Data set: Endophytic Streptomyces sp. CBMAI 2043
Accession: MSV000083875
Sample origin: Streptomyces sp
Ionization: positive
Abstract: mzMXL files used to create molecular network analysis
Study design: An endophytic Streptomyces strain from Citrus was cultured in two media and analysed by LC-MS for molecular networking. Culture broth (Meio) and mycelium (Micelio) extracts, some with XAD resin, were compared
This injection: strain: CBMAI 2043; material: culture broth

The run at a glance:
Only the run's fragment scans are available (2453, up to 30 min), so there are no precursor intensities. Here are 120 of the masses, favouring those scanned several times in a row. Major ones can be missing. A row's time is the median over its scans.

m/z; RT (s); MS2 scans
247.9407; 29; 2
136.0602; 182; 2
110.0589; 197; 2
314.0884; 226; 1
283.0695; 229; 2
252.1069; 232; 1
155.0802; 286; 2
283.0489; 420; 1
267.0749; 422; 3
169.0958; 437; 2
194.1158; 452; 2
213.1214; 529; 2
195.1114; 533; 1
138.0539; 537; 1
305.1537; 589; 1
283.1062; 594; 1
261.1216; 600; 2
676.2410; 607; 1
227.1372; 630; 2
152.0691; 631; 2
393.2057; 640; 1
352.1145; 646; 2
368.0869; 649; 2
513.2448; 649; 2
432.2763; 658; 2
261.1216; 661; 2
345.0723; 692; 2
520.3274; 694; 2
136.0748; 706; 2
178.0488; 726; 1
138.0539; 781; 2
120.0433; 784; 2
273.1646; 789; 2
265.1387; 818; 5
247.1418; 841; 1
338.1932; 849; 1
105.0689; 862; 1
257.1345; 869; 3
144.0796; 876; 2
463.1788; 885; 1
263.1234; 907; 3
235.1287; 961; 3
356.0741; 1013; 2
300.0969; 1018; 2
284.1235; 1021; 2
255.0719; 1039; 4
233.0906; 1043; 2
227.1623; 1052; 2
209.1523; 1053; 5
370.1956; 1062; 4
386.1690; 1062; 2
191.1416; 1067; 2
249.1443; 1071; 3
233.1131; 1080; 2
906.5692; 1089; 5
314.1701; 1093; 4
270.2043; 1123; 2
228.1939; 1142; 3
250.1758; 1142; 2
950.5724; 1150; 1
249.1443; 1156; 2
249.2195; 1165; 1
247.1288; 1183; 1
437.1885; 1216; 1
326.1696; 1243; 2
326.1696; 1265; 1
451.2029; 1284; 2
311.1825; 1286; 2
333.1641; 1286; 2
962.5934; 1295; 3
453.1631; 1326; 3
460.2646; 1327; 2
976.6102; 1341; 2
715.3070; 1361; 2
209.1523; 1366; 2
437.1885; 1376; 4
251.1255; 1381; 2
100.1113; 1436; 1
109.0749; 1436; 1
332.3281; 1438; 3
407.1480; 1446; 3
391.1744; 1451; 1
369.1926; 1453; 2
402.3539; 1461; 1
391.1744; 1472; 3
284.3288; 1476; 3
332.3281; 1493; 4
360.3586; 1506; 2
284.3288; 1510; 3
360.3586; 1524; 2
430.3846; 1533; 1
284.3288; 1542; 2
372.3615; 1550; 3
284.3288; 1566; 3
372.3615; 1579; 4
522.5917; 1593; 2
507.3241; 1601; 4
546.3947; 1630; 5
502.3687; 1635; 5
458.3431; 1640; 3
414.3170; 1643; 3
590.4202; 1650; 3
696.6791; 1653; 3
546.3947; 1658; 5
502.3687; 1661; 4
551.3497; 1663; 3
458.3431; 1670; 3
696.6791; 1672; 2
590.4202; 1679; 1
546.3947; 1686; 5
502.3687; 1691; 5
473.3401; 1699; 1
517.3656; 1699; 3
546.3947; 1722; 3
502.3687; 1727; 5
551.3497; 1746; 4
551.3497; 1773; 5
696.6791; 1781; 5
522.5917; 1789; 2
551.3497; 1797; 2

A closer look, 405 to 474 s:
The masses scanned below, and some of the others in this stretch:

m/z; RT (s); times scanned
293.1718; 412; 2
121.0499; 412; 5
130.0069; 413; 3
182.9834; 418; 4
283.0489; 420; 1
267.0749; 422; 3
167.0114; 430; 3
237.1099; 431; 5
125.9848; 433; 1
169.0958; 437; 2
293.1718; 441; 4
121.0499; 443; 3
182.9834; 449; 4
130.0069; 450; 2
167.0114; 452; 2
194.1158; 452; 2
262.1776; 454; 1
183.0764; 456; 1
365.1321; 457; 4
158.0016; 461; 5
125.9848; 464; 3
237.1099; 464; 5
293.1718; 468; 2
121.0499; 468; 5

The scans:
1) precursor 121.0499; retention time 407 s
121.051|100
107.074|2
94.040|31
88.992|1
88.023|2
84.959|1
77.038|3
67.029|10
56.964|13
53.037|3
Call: [M+H]+ of C5H4N4; best candidate, uncertain: Purine, c1ncc2nc[nH]c2n1.
Assigned peaks:
m/z 121.051 C5H5N4+ precursor
m/z 94.040 C4H4N3+ loss of HCN
m/z 67.029 C3H3N2+ loss of C2H2N2
Possible structures for C5H4N4 [M+H]+ (probability):
Purine, c1ncc2nc[nH]c2n1: 0.69
2,4,7,8-tetrazabicyclo[4.2.1]nona-1(8),2,4,6(9)-tetraene, C1=NC=Nc2cc1[nH]n2: 0.03
other: 0.28

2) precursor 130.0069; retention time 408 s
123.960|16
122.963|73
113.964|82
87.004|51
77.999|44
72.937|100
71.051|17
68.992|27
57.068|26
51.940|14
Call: Likely iron adduct ion: FeC4H10O+.

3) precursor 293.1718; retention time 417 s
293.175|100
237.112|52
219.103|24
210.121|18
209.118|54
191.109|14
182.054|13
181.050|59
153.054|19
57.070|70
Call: Mass differences fit C4H8 to 237.112. Formula candidates: C17H25O4+, score 0.85. If right, neutral C17H24O4, [M+H]+. If C17H25O4+: assigned product ions: 237.112 C13H17O4+, 219.103 C13H15O3+, 209.118 C12H17O3+, 181.050 C9H9O4+, 153.054 C8H9O3+, 57.070 C4H9+.

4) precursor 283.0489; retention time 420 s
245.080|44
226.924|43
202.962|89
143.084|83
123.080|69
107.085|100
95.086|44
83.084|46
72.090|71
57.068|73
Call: By mass alone: 107.085 C8H11+, 95.086 C7H11+.

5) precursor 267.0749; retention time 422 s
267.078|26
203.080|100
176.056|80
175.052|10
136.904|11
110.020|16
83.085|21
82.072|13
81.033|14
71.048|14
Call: Ion formula probably C10H16N2NaO3S+.
Assigned peaks:
m/z 267.078 C10H16N2NaO3S+ precursor
m/z 203.080 C9H12N2NaO2+ loss of CH4OS
m/z 176.056 C7H9N2NaO2+•
m/z 175.052 C4H12N2NaO2S+ loss of C6H4O
m/z 81.033 C5H5O+
m/z 71.048 C4H7O+
Possible structures for C10H16N2O3S [M+Na]+ (probability):
Cyclo(L-Pro-OMet), C[S+]([O-])CCC1NC(=O)C2CCCN2C1=O: 0.15
other: 0.85

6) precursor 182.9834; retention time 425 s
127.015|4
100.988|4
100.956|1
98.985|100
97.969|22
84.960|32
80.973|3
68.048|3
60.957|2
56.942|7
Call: Reads as inorganic or metal-containing ion.

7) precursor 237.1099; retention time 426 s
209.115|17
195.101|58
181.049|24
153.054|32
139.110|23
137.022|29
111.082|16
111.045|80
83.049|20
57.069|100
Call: Ion formula C13H17O4+; adduct and structure open.
Assigned peaks:
m/z 195.101 C11H15O3+ loss of C2H2O
m/z 181.049 C9H9O4+ loss of C4H8
m/z 111.045 C6H7O2+
m/z 83.049 C5H7O+
m/z 57.069 C4H9+
Possible structures for C13H16O4 [M+H]+ (probability):
COc1cc2c(cc1OC)C(=O)CC(C)(C)O2: 0.12
other: 0.88

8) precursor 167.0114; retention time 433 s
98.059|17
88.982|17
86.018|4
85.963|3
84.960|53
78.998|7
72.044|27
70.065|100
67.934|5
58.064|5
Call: Reads as inorganic or metal-containing ion. A better scan would help confirm this.

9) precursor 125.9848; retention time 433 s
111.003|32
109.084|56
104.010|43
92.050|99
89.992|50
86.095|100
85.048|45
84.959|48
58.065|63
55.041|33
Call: Unknown.

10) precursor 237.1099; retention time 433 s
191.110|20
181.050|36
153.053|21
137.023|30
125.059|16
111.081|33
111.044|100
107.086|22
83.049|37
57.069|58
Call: Ion formula C13H17O4+; adduct and structure open.
Assigned peaks:
m/z 181.050 C9H9O4+ loss of C4H8
m/z 137.023 C7H5O3+
m/z 125.059 C7H9O2+
m/z 111.081 C7H11O+
m/z 111.044 C6H7O2+
m/z 107.086 C8H11+
m/z 83.049 C5H7O+
m/z 57.069 C4H9+
Possible structures for C13H16O4 [M+H]+ (probability):
COc1cc2c(cc1OC)C(=O)CC(C)(C)O2: 0.08
Ethyl vanillin isobutyrate, CCOc1cc(C=O)ccc1OC(=O)C(C)C: 0.04
other: 0.88

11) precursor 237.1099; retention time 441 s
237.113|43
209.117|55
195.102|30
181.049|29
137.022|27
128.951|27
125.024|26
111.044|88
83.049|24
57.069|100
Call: Ion formula C13H17O4+; adduct and structure open.
Assigned peaks:
m/z 237.113 C13H17O4+ precursor
m/z 209.117 C12H17O3+ loss of CO
m/z 195.102 C11H15O3+ loss of C2H2O
m/z 181.049 C9H9O4+ loss of C4H8
m/z 137.022 C7H5O3+
m/z 125.024 C6H5O3+
m/z 111.044 C6H7O2+
m/z 83.049 C5H7O+
m/z 57.069 C4H9+
Possible structures for C13H16O4 [M+H]+ (probability):
COc1cc2c(cc1OC)C(=O)CC(C)(C)O2: 0.11
other: 0.89

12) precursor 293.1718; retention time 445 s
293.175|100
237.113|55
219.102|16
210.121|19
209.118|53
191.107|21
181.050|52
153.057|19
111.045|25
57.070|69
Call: Formula candidates: C17H25O4+, score 0.71. If right, neutral C17H24O4, [M+H]+. If C17H25O4+: peaks explained: 237.113 C13H17O4+, 219.102 C13H15O3+, 209.118 C12H17O3+, 191.107 C12H15O2+, 181.050 C9H9O4+, 111.045 C6H7O2+, 57.070 C4H9+.

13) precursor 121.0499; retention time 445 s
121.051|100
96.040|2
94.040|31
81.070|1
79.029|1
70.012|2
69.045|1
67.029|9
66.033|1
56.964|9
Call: [M+H]+ of C5H4N4; best candidate, uncertain: Purine, c1ncc2nc[nH]c2n1.
Assigned peaks:
m/z 121.051 C5H5N4+ precursor
m/z 94.040 C4H4N3+ loss of HCN
m/z 79.029 C4H3N2+ loss of CH2N2
m/z 67.029 C3H3N2+ loss of C2H2N2
Possible structures for C5H4N4 [M+H]+ (probability):
Purine, c1ncc2nc[nH]c2n1: 0.69
2,4,7,8-tetrazabicyclo[4.2.1]nona-1(8),2,4,6(9)-tetraene, C1=NC=Nc2cc1[nH]n2: 0.03
other: 0.28

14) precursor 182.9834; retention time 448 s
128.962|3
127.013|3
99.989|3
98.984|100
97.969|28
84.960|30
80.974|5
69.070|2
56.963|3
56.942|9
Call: Reads as inorganic or metal-containing ion.

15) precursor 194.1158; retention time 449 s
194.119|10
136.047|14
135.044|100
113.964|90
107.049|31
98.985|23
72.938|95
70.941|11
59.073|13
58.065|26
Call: C11H16NO2+; most likely C11H15NO2 as [M+H]+. No structure assigned. Much of the strong signal is not assigned to this ion.

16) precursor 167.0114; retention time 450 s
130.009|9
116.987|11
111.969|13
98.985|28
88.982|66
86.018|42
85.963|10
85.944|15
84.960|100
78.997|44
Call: Reads as inorganic or metal-containing ion.

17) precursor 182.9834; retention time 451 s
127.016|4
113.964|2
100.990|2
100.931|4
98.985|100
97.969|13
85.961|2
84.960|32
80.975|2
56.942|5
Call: Reads as inorganic or metal-containing ion.

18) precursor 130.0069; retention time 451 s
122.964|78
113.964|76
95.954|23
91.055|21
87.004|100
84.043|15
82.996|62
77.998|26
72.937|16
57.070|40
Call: Likely iron adduct ion: FeC4H10O+.

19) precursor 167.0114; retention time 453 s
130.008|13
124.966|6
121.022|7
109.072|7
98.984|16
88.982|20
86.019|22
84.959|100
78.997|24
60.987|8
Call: Reads as inorganic or metal-containing ion.

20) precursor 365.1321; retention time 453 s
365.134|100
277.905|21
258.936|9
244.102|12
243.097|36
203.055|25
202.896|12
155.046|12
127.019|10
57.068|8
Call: Ion formula probably C20H22NaO5+. A better scan would help confirm this.

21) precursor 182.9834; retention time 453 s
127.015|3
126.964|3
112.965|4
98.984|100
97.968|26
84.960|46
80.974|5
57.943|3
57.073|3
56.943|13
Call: Reads as inorganic or metal-containing ion.

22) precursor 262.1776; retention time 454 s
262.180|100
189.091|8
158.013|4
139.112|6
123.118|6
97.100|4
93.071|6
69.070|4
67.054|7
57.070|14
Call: Ion formula C16H24NO2+; adduct and structure open.

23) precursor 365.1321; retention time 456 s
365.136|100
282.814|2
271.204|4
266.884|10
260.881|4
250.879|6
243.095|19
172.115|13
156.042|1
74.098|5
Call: Ion formula probably C20H22NaO5+. A better scan would help confirm this.

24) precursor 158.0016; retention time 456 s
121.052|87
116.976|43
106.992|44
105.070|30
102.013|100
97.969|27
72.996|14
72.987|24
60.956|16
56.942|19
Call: No confident match or formula.

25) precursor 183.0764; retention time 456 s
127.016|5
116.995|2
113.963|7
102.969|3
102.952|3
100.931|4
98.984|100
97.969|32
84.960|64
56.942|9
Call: [M+H]+ of C6H15O4P; best candidate, uncertain: Triethyl phosphate, CCOP(=O)(OCC)OCC. The call may need more than this one scan.
Assigned peaks:
m/z 127.016 C2H8O4P+ loss of C4H8
m/z 98.984 H4O4P+ loss of C6H12
Possible structures for C6H15O4P [M+H]+ (probability):
Triethyl phosphate, CCOP(=O)(OCC)OCC: 0.52
other: 0.48

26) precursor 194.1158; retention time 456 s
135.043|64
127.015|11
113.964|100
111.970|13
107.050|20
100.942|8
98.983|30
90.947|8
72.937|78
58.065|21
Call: C11H16NO2+; most likely C11H15NO2 as [M+H]+. No structure assigned. Much of the strong signal is not assigned to this ion.

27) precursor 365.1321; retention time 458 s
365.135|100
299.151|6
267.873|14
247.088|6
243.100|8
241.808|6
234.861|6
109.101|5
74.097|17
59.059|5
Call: By mass alone: 109.101 C8H13+, 74.097 C4H12N+.

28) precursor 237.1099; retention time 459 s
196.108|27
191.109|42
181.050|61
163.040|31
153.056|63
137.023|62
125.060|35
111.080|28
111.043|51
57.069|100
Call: Ion formula C13H17O4+; adduct and structure open.
Assigned peaks:
m/z 181.050 C9H9O4+ loss of C4H8
m/z 153.056 C8H9O3+ loss of C5H8O
m/z 137.023 C7H5O3+
m/z 125.060 C7H9O2+
m/z 111.080 C7H11O+
m/z 57.069 C4H9+
Possible structures for C13H16O4 [M+H]+ (probability):
COc1cc2c(cc1OC)C(=O)CC(C)(C)O2: 0.14
CC(=O)c1c(O)cc(O)c(CC=C(C)C)c1O: 0.03
CC(=O)c1cc(O)c(O)c(C(=O)CC(C)C)c1 (in silico): 0.03
other: 0.80

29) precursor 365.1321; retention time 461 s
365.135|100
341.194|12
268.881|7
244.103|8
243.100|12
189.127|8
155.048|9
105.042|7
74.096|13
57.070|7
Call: By mass alone: 74.096 C4H12N+, 57.070 C4H9+.

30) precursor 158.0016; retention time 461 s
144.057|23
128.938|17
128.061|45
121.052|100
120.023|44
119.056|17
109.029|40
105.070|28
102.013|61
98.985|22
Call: By mass alone: 109.029 C6H5O2+.

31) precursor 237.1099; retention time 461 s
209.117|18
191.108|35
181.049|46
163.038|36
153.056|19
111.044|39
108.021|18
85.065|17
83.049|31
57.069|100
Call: Ion formula C13H17O4+; adduct and structure open.

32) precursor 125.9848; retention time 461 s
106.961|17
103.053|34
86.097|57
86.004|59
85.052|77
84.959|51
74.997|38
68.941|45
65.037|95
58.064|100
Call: No annotation.

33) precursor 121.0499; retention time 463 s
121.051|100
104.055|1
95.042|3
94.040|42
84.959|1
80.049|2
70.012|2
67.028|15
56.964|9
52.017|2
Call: C5H5N4+; most likely C5H4N4 as [M+H]+. No structure assigned. A better scan would help confirm this.
Assigned peaks:
m/z 121.051 C5H5N4+ precursor
m/z 94.040 C4H4N3+ loss of HCN
m/z 67.028 C3H3N2+ loss of C2H2N2
Possible structures for C5H4N4 [M+H]+ (probability):
Purine, c1ncc2nc[nH]c2n1: 0.31
1H-pyrrolo[2,3-d]imidazol-5-imine, N=C1C=c2[nH]cnc2=N1: 0.12
other: 0.57

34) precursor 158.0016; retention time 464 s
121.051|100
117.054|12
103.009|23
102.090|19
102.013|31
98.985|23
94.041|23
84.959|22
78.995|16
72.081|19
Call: No confident match or formula.

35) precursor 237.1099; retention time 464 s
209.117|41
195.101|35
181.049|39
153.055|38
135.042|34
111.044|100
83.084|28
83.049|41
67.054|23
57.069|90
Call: Ion formula C13H17O4+; adduct and structure open.
Assigned peaks:
m/z 209.117 C12H17O3+ loss of CO
m/z 195.101 C11H15O3+ loss of C2H2O
m/z 181.049 C9H9O4+ loss of C4H8
m/z 153.055 C8H9O3+ loss of C5H8O
m/z 111.044 C6H7O2+
m/z 83.049 C5H7O+
m/z 67.054 C5H7+
m/z 57.069 C4H9+

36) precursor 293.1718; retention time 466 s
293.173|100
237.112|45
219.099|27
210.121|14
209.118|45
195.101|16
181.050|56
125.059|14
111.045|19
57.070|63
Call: Mass differences fit C4H8 to 237.112. By mass alone: 111.045 C6H7O2+, 57.070 C4H9+.

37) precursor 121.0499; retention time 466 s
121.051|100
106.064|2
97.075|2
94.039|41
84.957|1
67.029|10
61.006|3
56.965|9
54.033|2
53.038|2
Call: [M+H]+ of C5H4N4; best candidate, uncertain: Purine, c1ncc2nc[nH]c2n1.
Assigned peaks:
m/z 121.051 C5H5N4+ precursor
m/z 94.039 C4H4N3+ loss of HCN
m/z 67.029 C3H3N2+ loss of C2H2N2
m/z 54.033 C3H4N+ loss of C2HN3
Possible structures for C5H4N4 [M+H]+ (probability):
Purine, c1ncc2nc[nH]c2n1: 0.69
2,4,7,8-tetrazabicyclo[4.2.1]nona-1(8),2,4,6(9)-tetraene, C1=NC=Nc2cc1[nH]n2: 0.03
other: 0.28

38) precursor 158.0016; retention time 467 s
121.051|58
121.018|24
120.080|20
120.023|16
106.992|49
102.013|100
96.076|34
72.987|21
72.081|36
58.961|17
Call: No annotation.

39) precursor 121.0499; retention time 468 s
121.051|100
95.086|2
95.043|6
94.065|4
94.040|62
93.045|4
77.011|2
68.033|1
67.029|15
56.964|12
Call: [M+H]+ of C5H4N4; best candidate, uncertain: Purine, c1ncc2nc[nH]c2n1.
Assigned peaks:
m/z 121.051 C5H5N4+ precursor
m/z 94.040 C4H4N3+ loss of HCN
m/z 67.029 C3H3N2+ loss of C2H2N2
Possible structures for C5H4N4 [M+H]+ (probability):
Purine, c1ncc2nc[nH]c2n1: 0.70
2,4,7,8-tetrazabicyclo[4.2.1]nona-1(8),2,4,6(9)-tetraene, C1=NC=Nc2cc1[nH]n2: 0.03
other: 0.27

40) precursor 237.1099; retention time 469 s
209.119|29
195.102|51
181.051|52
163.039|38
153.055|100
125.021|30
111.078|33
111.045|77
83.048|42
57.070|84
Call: Ion formula C13H17O4+; adduct and structure open. A better scan would help confirm this.

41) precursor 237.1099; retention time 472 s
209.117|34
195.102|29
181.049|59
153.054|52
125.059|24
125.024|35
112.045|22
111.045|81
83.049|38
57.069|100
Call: Ion formula C13H17O4+; adduct and structure open.
Assigned peaks:
m/z 209.117 C12H17O3+ loss of CO
m/z 195.102 C11H15O3+ loss of C2H2O
m/z 181.049 C9H9O4+ loss of C4H8
m/z 125.059 C7H9O2+
m/z 125.024 C6H5O3+
m/z 111.045 C6H7O2+
m/z 83.049 C5H7O+
m/z 57.069 C4H9+

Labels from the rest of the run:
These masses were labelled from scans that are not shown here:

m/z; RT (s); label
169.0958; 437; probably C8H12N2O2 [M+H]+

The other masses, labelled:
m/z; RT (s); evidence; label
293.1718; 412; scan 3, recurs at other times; not assigned (perhaps background, or a peak's tail)
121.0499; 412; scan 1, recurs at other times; tentatively Purine, C5H4N4 [M+H]+ (perhaps background, or a peak's tail)
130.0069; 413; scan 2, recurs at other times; probably an iron adduct ion (perhaps background, or a peak's tail)
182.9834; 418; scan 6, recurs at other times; probably an inorganic or metal-containing ion (perhaps background, or a peak's tail)
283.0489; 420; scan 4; not assigned
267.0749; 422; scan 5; tentatively C10H16N2NaO3S+
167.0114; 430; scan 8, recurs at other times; probably an inorganic or metal-containing ion (perhaps background, or a peak's tail)
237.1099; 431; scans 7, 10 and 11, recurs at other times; C13H17O4+ (perhaps background, or a peak's tail)
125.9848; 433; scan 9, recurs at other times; not assigned (perhaps background, or a peak's tail)
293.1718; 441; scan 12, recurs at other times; not assigned (perhaps background, or a peak's tail)
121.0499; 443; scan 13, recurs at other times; tentatively Purine, C5H4N4 [M+H]+ (perhaps background, or a peak's tail)
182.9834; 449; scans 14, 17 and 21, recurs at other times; probably an inorganic or metal-containing ion (perhaps background, or a peak's tail)
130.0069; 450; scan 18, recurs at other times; probably an iron adduct ion (perhaps background, or a peak's tail)
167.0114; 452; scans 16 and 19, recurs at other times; probably an inorganic or metal-containing ion (perhaps background, or a peak's tail)
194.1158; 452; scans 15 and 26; probably C11H15NO2 [M+H]+ (the spectrum may be mixed)
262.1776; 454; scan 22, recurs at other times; probably C16H24NO2+ (perhaps background, or a peak's tail)
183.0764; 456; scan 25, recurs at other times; tentatively Triethyl phosphate, C6H15O4P [M+H]+, usually a lab contaminant (perhaps background, or a peak's tail)
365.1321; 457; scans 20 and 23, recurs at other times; tentatively C20H22NaO5+ (perhaps background, or a peak's tail)
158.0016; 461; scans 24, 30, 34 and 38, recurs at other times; not assigned (perhaps background, or a peak's tail)
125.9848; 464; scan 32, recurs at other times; not assigned (perhaps background, or a peak's tail)
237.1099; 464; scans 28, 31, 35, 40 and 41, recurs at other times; C13H17O4+ (perhaps background, or a peak's tail)
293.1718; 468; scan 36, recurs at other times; not assigned (perhaps background, or a peak's tail)
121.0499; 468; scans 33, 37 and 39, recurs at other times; tentatively Purine, C5H4N4 [M+H]+ (perhaps background, or a peak's tail)